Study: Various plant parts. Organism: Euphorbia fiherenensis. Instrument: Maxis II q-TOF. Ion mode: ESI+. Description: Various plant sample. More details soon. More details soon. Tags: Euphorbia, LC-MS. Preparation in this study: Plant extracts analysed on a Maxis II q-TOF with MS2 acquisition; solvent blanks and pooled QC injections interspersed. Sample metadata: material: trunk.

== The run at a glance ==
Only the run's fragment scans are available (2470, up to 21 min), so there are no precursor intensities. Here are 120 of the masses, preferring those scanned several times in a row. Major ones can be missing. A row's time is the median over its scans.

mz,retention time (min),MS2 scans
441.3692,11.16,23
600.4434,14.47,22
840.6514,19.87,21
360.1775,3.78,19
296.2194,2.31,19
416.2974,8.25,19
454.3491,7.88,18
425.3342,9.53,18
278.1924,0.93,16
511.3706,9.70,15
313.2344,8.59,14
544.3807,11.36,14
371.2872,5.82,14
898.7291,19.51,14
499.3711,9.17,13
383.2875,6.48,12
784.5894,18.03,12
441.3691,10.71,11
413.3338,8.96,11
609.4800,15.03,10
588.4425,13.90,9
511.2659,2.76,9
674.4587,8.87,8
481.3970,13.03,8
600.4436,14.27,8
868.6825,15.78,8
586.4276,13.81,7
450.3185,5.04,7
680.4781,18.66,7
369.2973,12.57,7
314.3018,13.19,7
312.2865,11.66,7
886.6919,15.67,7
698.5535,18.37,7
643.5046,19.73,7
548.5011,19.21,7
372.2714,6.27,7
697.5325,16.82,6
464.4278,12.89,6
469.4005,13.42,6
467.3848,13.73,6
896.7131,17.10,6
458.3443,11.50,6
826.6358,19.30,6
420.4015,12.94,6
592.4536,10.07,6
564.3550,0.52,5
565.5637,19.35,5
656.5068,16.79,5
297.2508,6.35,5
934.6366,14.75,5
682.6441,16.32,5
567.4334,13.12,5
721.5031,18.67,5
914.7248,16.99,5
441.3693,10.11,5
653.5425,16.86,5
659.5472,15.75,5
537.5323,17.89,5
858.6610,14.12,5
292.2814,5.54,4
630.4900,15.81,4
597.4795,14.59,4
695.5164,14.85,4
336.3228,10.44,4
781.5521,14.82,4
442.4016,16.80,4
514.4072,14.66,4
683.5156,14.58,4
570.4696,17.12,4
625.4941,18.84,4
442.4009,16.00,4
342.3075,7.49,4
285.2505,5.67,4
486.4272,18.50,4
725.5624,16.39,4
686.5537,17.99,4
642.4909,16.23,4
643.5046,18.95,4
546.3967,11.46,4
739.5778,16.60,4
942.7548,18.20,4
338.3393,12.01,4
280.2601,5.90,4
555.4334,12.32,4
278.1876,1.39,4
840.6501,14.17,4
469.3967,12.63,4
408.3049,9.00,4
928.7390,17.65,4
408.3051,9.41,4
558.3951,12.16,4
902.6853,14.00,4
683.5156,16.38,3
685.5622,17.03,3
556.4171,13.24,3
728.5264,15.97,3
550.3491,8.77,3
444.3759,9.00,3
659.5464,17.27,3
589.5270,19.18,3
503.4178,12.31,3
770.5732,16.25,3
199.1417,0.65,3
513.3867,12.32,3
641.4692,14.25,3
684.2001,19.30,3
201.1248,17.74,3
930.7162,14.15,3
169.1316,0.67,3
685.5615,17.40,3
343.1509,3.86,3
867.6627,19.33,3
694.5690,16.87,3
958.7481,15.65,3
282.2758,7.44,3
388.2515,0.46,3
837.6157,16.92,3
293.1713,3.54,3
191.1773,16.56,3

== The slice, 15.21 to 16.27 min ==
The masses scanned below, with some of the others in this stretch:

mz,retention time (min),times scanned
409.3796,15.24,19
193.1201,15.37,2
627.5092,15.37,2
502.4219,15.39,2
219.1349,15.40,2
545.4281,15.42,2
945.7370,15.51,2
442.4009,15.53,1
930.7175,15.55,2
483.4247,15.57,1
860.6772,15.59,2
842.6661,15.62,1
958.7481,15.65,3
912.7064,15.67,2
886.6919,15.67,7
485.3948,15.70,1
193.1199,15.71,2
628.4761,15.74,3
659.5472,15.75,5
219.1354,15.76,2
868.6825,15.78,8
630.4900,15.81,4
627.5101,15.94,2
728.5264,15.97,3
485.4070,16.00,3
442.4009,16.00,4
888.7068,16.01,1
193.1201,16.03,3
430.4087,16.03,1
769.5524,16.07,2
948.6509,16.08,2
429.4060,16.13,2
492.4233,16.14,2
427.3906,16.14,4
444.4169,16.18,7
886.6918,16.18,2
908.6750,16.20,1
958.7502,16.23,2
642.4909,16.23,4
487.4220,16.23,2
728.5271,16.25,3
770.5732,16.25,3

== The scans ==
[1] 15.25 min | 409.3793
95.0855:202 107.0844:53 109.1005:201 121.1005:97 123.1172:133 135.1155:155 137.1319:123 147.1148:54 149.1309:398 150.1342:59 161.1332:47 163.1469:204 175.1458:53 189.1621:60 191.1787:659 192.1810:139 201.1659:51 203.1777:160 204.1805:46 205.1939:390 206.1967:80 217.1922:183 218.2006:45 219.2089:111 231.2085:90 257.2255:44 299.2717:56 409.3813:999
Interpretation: The ion is C30H49+.
Annotated peaks: 95.0855 C7H11+ | 107.0844 C8H11+ | 109.1005 C8H13+ | 121.1005 C9H13+ | 123.1172 C9H15+ | 135.1155 C10H15+ | 137.1319 C10H17+ | 147.1148 C11H15+ | 149.1309 C11H17+ | 161.1332 C12H17+ | 163.1469 C12H19+ | 175.1458 C13H19+ | 189.1621 C14H21+ | 191.1787 C14H23+ | 203.1777 C15H23+ | 205.1939 C15H25+ | 217.1922 C16H25+ | 219.2089 C16H27+ | 231.2085 C17H27+ | 257.2255 C19H29+ | 299.2717 C22H35+ | 409.3813 precursor

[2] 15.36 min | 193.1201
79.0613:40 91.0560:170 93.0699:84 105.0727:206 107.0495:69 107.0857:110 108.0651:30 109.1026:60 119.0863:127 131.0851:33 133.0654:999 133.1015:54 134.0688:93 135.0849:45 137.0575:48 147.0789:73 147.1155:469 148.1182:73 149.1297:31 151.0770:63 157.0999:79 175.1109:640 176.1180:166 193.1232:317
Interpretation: The ion is C12H17O2+. This scan alone may not settle the call.
Annotated peaks: 93.0699 C7H9+ | 107.0495 C7H7O+ (C5H10O lost) | 107.0857 C8H11+ (C4H6O2 lost) | 109.1026 C8H13+ (C4H4O2 lost) | 119.0863 C9H11+ (C3H6O2 lost) | 133.0654 C9H9O+ (C3H8O lost) | 133.1015 C10H13+ (C2H4O2 lost) | 147.0789 C10H11O+ (C2H6O lost) | 147.1155 C11H15+ (CH2O2 lost) | 157.0999 C12H13+ (2 H2O lost) | 175.1109 C12H15O+ (H2O lost) | 193.1232 precursor
Candidates for C12H16O2 [M+H]+, with the chance of each: 0.13 Senkyunolide A, CCCCC1OC(=O)C2=C1CCC=C2 | 0.87 other

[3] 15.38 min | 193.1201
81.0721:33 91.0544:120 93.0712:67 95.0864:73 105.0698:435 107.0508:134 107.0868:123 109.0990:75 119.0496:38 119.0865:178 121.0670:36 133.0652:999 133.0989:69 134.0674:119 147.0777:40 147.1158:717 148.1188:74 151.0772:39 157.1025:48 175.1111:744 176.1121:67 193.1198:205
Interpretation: The ion is C12H17O2+.
Annotated peaks: 91.0544 C7H7+ | 93.0712 C7H9+ | 95.0864 C7H11+ (C5H6O2 lost) | 105.0698 C8H9+ (C4H8O2 lost) | 107.0508 C7H7O+ (C5H10O lost) | 107.0868 C8H11+ (C4H6O2 lost) | 119.0865 C9H11+ (C3H6O2 lost) | 133.0652 C9H9O+ (C3H8O lost) | 147.1158 C11H15+ (CH2O2 lost) | 157.1025 C12H13+ (2 H2O lost) | 175.1111 C12H15O+ (H2O lost) | 193.1198 precursor

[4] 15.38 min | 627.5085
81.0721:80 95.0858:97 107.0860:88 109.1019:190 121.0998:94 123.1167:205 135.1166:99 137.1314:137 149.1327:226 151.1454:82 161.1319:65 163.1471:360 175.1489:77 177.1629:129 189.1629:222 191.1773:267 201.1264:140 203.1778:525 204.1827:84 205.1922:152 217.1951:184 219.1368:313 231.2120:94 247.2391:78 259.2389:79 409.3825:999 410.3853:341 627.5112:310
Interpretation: Low-mass fragments fit 149.1327 C11H17+, 109.1019 C8H13+, 107.0860 C8H11+.

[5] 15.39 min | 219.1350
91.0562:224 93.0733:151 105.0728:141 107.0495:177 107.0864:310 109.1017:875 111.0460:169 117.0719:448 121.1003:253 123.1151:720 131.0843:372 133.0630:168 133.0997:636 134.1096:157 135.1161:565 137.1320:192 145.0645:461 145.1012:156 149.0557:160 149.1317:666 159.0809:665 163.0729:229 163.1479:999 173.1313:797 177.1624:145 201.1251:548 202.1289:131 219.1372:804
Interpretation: The ion is C14H19O2+.
Annotated peaks: 107.0495 C7H7O+ | 107.0864 C8H11+ | 109.1017 C8H13+ | 121.1003 C9H13+ (C5H6O2 lost) | 123.1151 C9H15+ (C5H4O2 lost) | 131.0843 C10H11+ (C4H8O2 lost) | 133.0630 C9H9O+ (C5H10O lost) | 133.0997 C10H13+ (C4H6O2 lost) | 135.1161 C10H15+ (C4H4O2 lost) | 137.1320 C10H17+ (C4H2O2 lost) | 145.0645 C10H9O+ (C4H10O lost) | 145.1012 C11H13+ (C3H6O2 lost) | 149.1317 C11H17+ (C3H2O2 lost) | 159.0809 C11H11O+ (C3H8O lost) | 163.1479 C12H19+ (C2O2 lost) | 173.1313 C13H17+ (CH2O2 lost) | 201.1251 C14H17O+ (H2O lost) | 219.1372 precursor

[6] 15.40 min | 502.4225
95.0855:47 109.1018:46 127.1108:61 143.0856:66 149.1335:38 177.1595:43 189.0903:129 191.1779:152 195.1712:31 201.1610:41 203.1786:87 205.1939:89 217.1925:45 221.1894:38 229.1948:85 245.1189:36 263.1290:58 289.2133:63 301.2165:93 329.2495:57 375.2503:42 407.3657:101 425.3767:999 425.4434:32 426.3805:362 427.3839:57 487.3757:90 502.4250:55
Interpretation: Ion C32H56NO3+, likely [M+NH4]+ of C32H52O3; structure open.
Annotated peaks: 95.0855 C7H11+ | 109.1018 C8H13+ | 127.1108 C8H15O+ | 143.0856 C11H11+ | 189.0903 C12H13O2+ | 191.1779 C14H23+ | 201.1610 C15H21+ | 203.1786 C15H23+ | 205.1939 C15H25+ | 217.1925 C16H25+ | 229.1948 C17H25+ | 289.2133 C19H29O2+ | 301.2165 C20H29O2+ | 329.2495 C22H33O2+ | 407.3657 C30H47+ | 425.3767 C30H49O+ (C2H7NO2 lost) | 502.4250 precursor

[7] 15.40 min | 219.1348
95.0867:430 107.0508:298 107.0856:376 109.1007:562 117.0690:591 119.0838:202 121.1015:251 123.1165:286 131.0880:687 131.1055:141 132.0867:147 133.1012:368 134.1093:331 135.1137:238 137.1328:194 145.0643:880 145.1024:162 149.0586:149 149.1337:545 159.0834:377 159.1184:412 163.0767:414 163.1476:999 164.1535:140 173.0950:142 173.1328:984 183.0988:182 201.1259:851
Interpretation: Low-mass fragments fit 149.1337 C11H17+, 137.1328 C10H17+, 121.1015 C9H13+, 95.0867 C7H11+.

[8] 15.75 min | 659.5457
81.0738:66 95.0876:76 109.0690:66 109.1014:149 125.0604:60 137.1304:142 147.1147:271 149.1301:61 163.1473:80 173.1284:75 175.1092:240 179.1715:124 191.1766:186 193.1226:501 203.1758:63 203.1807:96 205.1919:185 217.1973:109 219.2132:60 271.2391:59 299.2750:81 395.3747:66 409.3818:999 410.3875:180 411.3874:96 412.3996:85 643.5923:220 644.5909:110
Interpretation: Low-mass fragments fit 109.1014 C8H13+. Candidate ion formulas, none certain: C37H76N2O5P+, score 0.12.

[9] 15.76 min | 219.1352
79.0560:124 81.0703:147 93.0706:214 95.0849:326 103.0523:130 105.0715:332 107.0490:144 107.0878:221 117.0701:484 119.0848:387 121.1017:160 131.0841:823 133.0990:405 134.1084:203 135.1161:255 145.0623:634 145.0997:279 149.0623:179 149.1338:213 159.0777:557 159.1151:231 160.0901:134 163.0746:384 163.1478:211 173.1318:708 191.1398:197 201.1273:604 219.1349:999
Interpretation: Neutral losses: CO to 191.1398, C2H4O2 to 159.1151. Low-mass fragments fit 149.1338 C11H17+, 121.1017 C9H13+, 93.0706 C7H9+, 81.0703 C6H9+, 79.0560 C6H7+. Candidate ion formulas, none certain: C12H20NaO2+, score 0.14. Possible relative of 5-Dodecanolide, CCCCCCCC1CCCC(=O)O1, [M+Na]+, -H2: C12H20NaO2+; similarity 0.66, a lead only.

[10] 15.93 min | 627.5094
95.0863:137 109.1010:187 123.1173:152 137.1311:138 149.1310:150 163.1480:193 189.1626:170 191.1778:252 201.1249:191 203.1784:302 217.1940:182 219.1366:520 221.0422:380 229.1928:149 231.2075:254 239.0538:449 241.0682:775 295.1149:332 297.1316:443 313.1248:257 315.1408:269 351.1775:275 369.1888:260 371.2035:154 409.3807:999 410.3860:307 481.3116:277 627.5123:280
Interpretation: Low-mass fragments fit 123.1173 C9H15+, 95.0863 C7H11+.

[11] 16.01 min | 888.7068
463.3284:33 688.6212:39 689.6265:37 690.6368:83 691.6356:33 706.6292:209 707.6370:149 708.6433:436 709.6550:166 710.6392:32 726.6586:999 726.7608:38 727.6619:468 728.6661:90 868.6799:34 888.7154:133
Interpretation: Neutral losses: C6H10O5 to 726.6586, C6H12O6 to 708.6433.

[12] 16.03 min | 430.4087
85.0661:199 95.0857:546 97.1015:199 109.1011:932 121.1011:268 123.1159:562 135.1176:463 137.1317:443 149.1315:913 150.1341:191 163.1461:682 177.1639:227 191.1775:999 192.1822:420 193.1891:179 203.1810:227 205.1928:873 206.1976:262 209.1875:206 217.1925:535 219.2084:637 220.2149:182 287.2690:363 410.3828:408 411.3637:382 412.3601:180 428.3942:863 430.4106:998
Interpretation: Low-mass fragments fit 135.1176 C10H15+, 97.1015 C7H13+. Candidate ion formulas, none certain: C29H52NO+, score 0.19.

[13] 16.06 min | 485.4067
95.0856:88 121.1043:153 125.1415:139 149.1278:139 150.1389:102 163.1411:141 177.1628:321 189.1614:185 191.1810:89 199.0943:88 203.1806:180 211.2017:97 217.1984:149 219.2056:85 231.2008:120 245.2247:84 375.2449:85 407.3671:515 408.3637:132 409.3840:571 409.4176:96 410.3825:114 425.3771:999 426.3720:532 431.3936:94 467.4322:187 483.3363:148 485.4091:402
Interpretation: Candidate ion formulas, none certain: C31H53N2O2+, score 0.13.

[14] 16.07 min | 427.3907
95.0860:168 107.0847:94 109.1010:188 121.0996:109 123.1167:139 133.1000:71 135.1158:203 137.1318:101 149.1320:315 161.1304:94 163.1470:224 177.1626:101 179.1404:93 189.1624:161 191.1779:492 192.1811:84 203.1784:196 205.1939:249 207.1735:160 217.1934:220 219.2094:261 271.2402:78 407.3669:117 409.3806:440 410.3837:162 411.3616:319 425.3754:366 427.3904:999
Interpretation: The ion is C30H51O+.
Annotated peaks: 95.0860 C7H11+ | 107.0847 C8H11+ | 109.1010 C8H13+ | 121.0996 C9H13+ | 123.1167 C9H15+ | 133.1000 C10H13+ | 135.1158 C10H15+ | 137.1318 C10H17+ | 149.1320 C11H17+ | 161.1304 C12H17+ | 163.1470 C12H19+ | 177.1626 C13H21+ | 189.1624 C14H21+ | 191.1779 C14H23+ | 203.1784 C15H23+ | 205.1939 C15H25+ | 207.1735 C14H23O+ | 217.1934 C16H25+ | 219.2094 C16H27+ | 271.2402 C20H31+ | 409.3806 C30H49+ (H2O lost) | 411.3616 C29H47O+ (CH4 lost) | 427.3904 precursor

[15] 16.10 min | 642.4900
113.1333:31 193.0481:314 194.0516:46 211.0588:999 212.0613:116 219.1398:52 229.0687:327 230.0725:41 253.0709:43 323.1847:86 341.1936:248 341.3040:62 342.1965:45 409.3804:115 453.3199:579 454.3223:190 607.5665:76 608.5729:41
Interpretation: Ion C36H68NO8+, likely [M+NH4]+ of C36H64O8; structure open.
Annotated peaks: 193.0481 C10H9O4+ | 211.0588 C10H11O5+ | 219.1398 C14H19O2+ | 229.0687 C10H13O6+ | 253.0709 C12H13O6+ | 323.1847 C18H27O5+ | 341.1936 C18H29O6+ | 341.3040 C21H41O3+ | 453.3199 C26H45O6+

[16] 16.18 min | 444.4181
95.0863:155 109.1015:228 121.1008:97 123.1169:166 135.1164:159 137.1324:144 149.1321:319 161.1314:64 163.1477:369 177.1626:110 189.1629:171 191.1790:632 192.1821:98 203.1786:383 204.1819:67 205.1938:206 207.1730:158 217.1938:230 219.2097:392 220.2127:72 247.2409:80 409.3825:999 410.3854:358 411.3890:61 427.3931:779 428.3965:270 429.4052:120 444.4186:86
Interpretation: The ion is C30H54NO+.
Annotated peaks: 95.0863 C7H11+ | 109.1015 C8H13+ | 121.1008 C9H13+ | 123.1169 C9H15+ | 135.1164 C10H15+ | 137.1324 C10H17+ | 149.1321 C11H17+ | 161.1314 C12H17+ | 163.1477 C12H19+ | 177.1626 C13H21+ | 189.1629 C14H21+ | 191.1790 C14H23+ | 203.1786 C15H23+ | 205.1938 C15H25+ | 207.1730 C14H23O+ | 217.1938 C16H25+ | 219.2097 C16H27+ | 247.2409 C18H31+ | 409.3825 C30H49+ (H2O + NH3 lost) | 427.3931 C30H51O+ (NH3 lost) | 444.4186 precursor

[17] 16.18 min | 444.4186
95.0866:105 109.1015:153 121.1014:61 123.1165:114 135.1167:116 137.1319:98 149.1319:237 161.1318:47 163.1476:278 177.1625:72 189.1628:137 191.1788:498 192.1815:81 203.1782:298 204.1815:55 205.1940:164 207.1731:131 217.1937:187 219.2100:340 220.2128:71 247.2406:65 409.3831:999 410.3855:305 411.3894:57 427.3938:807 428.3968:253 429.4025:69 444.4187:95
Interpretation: The ion is C30H54NO+. This ion alone may not settle the call.
Annotated peaks: 95.0866 C7H11+ | 109.1015 C8H13+ | 121.1014 C9H13+ | 123.1165 C9H15+ | 135.1167 C10H15+ | 137.1319 C10H17+ | 149.1319 C11H17+ | 161.1318 C12H17+ | 163.1476 C12H19+ | 177.1625 C13H21+ | 189.1628 C14H21+ | 191.1788 C14H23+ | 203.1782 C15H23+ | 205.1940 C15H25+ | 207.1731 C14H23O+ | 217.1937 C16H25+ | 219.2100 C16H27+ | 247.2406 C18H31+ | 409.3831 C30H49+ (H2O + NH3 lost) | 427.3938 C30H51O+ (NH3 lost) | 444.4187 precursor

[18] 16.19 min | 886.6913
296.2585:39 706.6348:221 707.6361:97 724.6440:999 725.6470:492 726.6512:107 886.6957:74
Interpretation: Best ion formula, uncertain: C50H96NO11+. This scan alone may not settle the call.
Annotated peaks: 706.6348 C44H84NO5+ | 724.6440 C44H86NO6+ | 886.6957 precursor

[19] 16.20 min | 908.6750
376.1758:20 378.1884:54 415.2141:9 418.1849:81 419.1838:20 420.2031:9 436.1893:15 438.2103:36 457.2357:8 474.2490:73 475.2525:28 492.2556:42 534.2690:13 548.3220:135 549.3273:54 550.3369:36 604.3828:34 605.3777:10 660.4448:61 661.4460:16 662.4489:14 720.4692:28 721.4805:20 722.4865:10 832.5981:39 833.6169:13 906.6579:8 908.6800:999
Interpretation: A weak lead: HexCer 44:2;O5, C50H95NO11, [M+Na]+. This ion alone may not settle the call.
Annotated peaks: 550.3369 C28H49NNaO8+ | 721.4805 C39H70NaO10+ | 722.4865 C38H69NNaO10+ | 833.6169 C47H86NaO10+ (C3H9NO lost) | 908.6800 precursor

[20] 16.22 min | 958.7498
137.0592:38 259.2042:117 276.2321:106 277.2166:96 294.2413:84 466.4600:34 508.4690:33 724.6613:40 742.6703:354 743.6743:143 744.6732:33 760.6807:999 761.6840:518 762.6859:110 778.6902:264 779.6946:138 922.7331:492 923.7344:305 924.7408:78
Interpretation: Best ion formula, uncertain: C54H104NO12+.
Annotated peaks: 259.2042 C18H27O+ | 276.2321 C18H30NO+ | 277.2166 C18H29O2+ | 294.2413 C18H32NO2+ | 760.6807 C48H90NO5+ | 778.6902 C48H92NO6+ | 779.6946 C52H91O4+ | 922.7331 C54H100NO10+ (2 H2O lost)

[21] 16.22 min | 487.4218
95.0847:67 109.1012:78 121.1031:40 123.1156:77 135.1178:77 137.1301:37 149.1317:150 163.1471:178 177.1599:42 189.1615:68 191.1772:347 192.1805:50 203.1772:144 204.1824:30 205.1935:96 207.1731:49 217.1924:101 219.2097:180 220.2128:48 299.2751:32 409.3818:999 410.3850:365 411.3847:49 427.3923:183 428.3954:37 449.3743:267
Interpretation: Low-mass fragments fit 135.1178 C10H15+. Candidate ion formulas, none certain: C26H55N4O4+, score 0.09.

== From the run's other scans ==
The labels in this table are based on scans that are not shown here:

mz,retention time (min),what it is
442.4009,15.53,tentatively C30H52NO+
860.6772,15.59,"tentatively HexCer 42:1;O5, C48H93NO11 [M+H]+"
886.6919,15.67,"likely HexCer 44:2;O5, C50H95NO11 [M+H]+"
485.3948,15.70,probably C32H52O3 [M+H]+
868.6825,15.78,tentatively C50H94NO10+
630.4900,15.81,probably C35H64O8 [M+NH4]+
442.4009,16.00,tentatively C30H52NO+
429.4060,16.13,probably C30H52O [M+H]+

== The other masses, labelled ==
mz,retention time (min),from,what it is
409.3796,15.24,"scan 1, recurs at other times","C30H49+ (perhaps background, or a peak's tail)"
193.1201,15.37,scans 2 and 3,probably C12H17O2+
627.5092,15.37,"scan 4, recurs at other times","unlabelled (perhaps background, or a peak's tail)"
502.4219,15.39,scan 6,probably C32H52O3 [M+NH4]+
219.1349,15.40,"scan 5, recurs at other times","C14H19O2+ (perhaps background, or a peak's tail)"
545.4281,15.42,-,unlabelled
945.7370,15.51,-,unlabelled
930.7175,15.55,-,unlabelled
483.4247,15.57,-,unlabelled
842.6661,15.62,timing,probably [M+H-H2O]+ of the molecule that gives 860.6772 (tentatively HexCer 42:1;O5)
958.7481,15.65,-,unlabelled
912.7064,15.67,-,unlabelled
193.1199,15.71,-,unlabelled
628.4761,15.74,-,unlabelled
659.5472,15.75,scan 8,unlabelled
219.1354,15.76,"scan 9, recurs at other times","unlabelled (perhaps background, or a peak's tail)"
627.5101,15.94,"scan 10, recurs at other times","unlabelled (perhaps background, or a peak's tail)"
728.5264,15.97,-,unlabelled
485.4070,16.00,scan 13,unlabelled
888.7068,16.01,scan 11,unlabelled
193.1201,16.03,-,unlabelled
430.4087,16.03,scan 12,unlabelled
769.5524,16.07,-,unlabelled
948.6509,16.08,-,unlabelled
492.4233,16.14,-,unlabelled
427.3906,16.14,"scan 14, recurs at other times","C30H51O+ (perhaps background, or a peak's tail)"
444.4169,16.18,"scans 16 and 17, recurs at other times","C30H54NO+ (perhaps background, or a peak's tail)"
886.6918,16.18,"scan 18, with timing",probably [M+H]+ of the molecule that gives 908.6750 (tentatively HexCer 44:2;O5)
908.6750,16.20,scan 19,"tentatively HexCer 44:2;O5, C50H95NO11 [M+Na]+"
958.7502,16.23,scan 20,tentatively C54H104NO12+
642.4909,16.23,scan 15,probably C36H64O8 [M+NH4]+
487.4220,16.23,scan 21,unlabelled
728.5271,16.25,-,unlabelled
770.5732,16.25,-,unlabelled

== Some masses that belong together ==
- At 15.59 min, 2 masses probably come from one molecule, tentatively HexCer 42:1;O5 (C48H93NO11): 860.6772 [M+H]+ and 842.6661 [M+H-H2O]+.
- At 16.20 min, 2 masses probably come from one molecule, tentatively HexCer 44:2;O5 (C50H95NO11): 908.6750 [M+Na]+ and 886.6918 [M+H]+.